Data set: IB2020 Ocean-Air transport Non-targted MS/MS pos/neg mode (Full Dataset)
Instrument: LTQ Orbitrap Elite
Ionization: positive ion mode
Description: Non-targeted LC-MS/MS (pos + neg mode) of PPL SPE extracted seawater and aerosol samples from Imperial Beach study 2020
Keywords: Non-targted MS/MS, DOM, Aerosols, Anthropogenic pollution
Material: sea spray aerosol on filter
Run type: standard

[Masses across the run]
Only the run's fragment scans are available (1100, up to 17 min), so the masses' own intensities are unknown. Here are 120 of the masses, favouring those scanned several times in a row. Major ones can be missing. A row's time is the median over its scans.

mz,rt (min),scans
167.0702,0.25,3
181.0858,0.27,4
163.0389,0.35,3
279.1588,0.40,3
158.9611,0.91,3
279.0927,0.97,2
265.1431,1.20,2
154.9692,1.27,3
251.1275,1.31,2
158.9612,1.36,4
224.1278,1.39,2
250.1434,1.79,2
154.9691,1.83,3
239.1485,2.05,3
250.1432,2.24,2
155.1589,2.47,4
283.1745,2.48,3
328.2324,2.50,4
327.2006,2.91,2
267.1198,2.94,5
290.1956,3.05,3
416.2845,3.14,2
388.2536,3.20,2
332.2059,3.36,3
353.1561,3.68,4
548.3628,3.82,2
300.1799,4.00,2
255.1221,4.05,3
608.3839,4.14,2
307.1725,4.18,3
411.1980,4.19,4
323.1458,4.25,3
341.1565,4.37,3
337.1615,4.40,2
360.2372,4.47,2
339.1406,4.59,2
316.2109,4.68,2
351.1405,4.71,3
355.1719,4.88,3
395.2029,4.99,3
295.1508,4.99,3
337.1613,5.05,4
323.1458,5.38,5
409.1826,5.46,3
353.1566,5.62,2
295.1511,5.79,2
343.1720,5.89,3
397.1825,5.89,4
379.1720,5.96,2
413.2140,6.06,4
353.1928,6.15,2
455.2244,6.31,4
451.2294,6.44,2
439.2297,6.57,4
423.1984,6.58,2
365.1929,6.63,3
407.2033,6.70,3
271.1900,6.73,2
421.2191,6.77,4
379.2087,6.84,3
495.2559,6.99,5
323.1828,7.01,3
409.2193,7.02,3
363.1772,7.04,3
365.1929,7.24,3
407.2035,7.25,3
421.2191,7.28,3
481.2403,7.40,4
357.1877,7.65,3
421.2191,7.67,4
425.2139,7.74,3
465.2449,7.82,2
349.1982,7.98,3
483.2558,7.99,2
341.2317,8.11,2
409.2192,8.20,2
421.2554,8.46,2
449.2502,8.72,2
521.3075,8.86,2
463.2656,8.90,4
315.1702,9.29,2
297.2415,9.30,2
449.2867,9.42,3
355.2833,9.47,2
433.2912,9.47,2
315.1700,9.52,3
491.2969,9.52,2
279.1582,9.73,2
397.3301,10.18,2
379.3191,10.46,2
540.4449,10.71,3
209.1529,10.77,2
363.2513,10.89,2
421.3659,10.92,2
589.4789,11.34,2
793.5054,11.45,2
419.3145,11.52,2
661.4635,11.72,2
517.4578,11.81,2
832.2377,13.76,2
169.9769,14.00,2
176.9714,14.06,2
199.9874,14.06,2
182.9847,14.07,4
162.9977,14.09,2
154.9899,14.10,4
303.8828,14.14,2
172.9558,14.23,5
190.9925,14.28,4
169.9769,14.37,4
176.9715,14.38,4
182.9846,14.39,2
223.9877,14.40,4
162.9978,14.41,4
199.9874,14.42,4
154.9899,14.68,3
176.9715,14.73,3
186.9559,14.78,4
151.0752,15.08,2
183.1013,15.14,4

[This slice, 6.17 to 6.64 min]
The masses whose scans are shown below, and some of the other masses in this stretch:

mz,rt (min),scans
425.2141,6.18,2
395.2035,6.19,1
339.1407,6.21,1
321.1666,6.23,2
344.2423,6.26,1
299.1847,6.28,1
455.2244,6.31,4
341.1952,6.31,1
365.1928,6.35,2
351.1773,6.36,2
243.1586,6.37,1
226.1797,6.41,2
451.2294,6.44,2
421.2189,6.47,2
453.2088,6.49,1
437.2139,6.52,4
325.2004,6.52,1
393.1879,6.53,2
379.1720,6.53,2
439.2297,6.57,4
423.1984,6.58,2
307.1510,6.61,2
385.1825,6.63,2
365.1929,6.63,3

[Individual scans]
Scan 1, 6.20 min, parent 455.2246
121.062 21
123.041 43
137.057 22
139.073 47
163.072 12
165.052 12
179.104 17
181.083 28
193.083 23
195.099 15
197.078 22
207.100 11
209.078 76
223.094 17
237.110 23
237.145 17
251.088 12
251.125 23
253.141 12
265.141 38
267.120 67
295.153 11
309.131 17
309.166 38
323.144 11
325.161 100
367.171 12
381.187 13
Likely formula C21H36O9 ([M+Na]+, ion C21H36NaO9+). (p = 0.92)

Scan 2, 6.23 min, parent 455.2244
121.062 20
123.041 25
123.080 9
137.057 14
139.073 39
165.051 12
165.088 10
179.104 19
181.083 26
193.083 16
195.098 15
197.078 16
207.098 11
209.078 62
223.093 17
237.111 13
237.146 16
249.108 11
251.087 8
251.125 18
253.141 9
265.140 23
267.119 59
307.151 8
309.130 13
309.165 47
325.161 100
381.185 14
Likely formula C21H36O9 ([M+Na]+, ion C21H36NaO9+). (p = 0.92)

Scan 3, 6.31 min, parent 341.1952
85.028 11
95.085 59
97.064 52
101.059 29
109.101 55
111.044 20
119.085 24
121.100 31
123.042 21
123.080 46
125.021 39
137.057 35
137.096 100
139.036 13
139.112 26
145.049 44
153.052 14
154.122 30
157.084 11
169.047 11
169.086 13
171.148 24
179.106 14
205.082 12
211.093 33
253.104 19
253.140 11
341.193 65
Ion formula probably C18H29O6+. This spectrum alone may not be enough to confirm it. (p = 0.56)

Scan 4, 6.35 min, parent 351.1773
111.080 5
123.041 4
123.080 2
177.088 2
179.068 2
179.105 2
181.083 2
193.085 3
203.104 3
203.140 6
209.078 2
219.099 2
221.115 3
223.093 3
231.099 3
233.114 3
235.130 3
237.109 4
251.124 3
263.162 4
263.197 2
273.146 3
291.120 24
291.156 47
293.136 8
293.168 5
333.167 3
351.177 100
Fragments: 291.120 C14H20NaO5+, 237.109 C11H18NaO4+, 203.140 C12H20NaO+, 203.104 C11H16NaO2+, 123.041 C5H8NaO2+, 111.080 C7H11O+. Likely formula C17H28O6 ([M+Na]+, ion C17H28NaO6+). (p = 0.71)

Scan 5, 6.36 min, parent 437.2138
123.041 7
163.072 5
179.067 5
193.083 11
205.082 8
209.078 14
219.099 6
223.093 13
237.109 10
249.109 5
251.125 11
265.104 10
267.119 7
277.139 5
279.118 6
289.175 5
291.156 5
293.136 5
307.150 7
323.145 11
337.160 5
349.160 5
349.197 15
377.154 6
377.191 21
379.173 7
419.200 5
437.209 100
Ion formula C21H34NaO8+; adduct and structure open. Another ion of the same compound would help confirm this. (p = 0.91)

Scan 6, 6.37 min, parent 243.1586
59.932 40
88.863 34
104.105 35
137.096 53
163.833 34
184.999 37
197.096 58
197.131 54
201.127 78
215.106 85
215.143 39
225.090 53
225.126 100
Ion formula probably C13H23O4+. Another ion of the same compound would help confirm this.

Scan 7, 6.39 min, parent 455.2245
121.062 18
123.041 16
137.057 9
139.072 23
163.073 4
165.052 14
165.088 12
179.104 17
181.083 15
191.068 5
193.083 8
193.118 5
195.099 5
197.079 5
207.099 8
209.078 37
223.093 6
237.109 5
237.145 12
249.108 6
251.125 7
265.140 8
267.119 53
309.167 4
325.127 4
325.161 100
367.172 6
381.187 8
Likely formula C21H36O9 ([M+Na]+, ion C21H36NaO9+). (p = 0.94)

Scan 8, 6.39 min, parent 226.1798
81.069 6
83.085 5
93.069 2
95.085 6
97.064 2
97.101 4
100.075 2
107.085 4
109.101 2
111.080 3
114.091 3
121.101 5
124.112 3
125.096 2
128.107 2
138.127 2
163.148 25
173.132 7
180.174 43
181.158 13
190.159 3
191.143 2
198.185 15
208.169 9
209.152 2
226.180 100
Fragment formulas: 198.185 C12H24NO+, 181.158 C12H21O+, 180.174 C12H22N+, 163.148 C12H19+. Ion formula C13H24NO2+; adduct and structure open. (p = 1.00)

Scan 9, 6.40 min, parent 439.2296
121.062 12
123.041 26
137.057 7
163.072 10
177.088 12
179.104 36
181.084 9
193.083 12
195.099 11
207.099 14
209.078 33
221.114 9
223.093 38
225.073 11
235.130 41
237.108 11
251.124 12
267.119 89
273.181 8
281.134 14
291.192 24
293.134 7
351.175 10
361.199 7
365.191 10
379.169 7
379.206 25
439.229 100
Likely formula C21H36O8 ([M+Na]+, ion C21H36NaO8+). (p = 0.94)

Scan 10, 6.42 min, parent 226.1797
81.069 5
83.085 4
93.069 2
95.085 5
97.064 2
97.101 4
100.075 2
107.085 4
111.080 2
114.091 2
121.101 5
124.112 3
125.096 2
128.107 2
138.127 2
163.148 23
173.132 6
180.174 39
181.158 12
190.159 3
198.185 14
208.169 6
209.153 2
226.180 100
Ion formula C13H24NO2+; adduct and structure open. (p = 1.00)

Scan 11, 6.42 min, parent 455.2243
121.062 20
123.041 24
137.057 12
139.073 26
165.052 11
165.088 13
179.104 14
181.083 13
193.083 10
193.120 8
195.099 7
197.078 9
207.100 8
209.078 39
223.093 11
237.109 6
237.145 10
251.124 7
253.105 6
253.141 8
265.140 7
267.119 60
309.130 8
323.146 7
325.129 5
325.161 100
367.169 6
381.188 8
Likely formula C21H36O9 ([M+Na]+, ion C21H36NaO9+). (p = 0.93)

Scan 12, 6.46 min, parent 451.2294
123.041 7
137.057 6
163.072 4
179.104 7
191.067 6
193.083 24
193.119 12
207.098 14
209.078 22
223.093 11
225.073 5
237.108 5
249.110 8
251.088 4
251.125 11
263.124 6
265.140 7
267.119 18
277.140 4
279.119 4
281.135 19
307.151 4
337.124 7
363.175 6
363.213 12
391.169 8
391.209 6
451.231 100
Assigned ions: 209.078 C9H14NaO4+, 193.083 C9H14NaO3+. Ion formula probably C22H36NaO8+. (p = 0.65)

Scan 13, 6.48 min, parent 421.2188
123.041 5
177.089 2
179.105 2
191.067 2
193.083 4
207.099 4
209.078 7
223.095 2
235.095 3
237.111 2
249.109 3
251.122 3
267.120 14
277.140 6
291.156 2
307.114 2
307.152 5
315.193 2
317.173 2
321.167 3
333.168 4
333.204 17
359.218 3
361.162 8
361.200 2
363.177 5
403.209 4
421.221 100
Peaks explained: 361.162 C18H26NaO6+, 267.120 C12H20NaO5+. Likely formula C21H34O7 ([M+Na]+, ion C21H34NaO7+). (p = 0.81)

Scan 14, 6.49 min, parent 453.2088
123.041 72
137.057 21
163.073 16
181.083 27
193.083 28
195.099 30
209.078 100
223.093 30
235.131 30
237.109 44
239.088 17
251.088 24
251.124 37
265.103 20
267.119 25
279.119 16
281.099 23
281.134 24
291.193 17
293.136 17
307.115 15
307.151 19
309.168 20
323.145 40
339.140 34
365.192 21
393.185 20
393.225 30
Likely formula C21H34O9 ([M+Na]+, ion C21H34NaO9+). (p = 0.73)

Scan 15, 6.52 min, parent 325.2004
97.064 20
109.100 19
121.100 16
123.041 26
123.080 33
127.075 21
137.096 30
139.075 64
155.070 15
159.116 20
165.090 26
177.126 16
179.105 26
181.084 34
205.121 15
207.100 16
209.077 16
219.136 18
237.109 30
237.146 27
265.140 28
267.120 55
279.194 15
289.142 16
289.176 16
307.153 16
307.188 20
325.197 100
Ion formula C18H29O5+; adduct and structure open. (p = 0.96)

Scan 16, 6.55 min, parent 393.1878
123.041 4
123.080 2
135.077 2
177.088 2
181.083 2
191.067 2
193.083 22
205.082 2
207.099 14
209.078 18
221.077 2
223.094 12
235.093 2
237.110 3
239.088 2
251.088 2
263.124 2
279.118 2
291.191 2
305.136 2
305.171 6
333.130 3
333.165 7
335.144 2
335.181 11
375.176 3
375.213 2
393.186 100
Ion formula probably C21H29O7+. This scan alone may not settle the call.

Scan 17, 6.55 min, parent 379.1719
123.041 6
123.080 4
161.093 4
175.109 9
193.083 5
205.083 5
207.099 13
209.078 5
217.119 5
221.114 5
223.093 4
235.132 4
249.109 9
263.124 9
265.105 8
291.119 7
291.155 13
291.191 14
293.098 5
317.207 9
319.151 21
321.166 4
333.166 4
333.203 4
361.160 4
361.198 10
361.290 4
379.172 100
Ion formula probably C20H27O7+. This scan alone may not settle the call.

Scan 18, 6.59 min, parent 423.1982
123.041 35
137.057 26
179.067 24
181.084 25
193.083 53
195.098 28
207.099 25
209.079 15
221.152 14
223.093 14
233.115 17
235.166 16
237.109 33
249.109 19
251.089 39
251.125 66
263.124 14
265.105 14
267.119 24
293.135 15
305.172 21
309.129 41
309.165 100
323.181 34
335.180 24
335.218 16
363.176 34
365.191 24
Ion formula probably C20H32NaO8+. (p = 0.65)

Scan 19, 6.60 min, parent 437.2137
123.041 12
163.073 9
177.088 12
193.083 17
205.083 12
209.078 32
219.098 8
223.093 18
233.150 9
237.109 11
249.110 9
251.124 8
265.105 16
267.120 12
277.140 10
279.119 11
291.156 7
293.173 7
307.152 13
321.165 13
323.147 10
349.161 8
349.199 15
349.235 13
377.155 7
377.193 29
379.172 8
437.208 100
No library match. Candidate ion formulas, none certain: C21H34NaO8+ 0.54. If right, neutral C21H34O8, [M+Na]+. Losses from the precursor: C2H4O2 to 377.193, C6H10O4 to 291.156.

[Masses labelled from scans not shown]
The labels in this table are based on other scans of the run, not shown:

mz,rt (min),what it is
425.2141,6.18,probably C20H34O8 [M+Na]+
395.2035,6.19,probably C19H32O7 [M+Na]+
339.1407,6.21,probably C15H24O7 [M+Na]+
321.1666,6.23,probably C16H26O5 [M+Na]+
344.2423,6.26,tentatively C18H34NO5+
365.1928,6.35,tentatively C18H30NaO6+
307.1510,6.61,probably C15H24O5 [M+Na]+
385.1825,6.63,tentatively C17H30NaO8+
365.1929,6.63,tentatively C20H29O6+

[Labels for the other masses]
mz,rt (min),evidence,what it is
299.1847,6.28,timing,probably [M+H]+ of the molecule that gives 321.1666 (C16H26O5)
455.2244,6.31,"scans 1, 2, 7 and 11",probably C21H36O9 [M+Na]+
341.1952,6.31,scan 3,tentatively C18H29O6+
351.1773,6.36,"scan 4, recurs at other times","probably C17H28O6 [M+Na]+ (perhaps background, or a peak's tail)"
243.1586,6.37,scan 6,tentatively C13H23O4+
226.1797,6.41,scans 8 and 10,C13H24NO2+
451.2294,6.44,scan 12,tentatively C22H36NaO8+
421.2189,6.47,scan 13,probably C21H34O7 [M+Na]+
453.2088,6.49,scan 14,probably C21H34O9 [M+Na]+
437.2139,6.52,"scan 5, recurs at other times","probably C21H34NaO8+ (perhaps background, or a peak's tail)"
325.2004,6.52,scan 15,C18H29O5+
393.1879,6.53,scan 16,tentatively C21H29O7+
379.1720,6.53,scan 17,tentatively C20H27O7+
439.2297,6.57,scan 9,probably C21H36O8 [M+Na]+
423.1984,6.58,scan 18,tentatively C20H32NaO8+

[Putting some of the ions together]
- At 6.23 min, 2 masses probably come from one molecule, C16H26O5: 321.1666 [M+Na]+ and 299.1847 [M+H]+.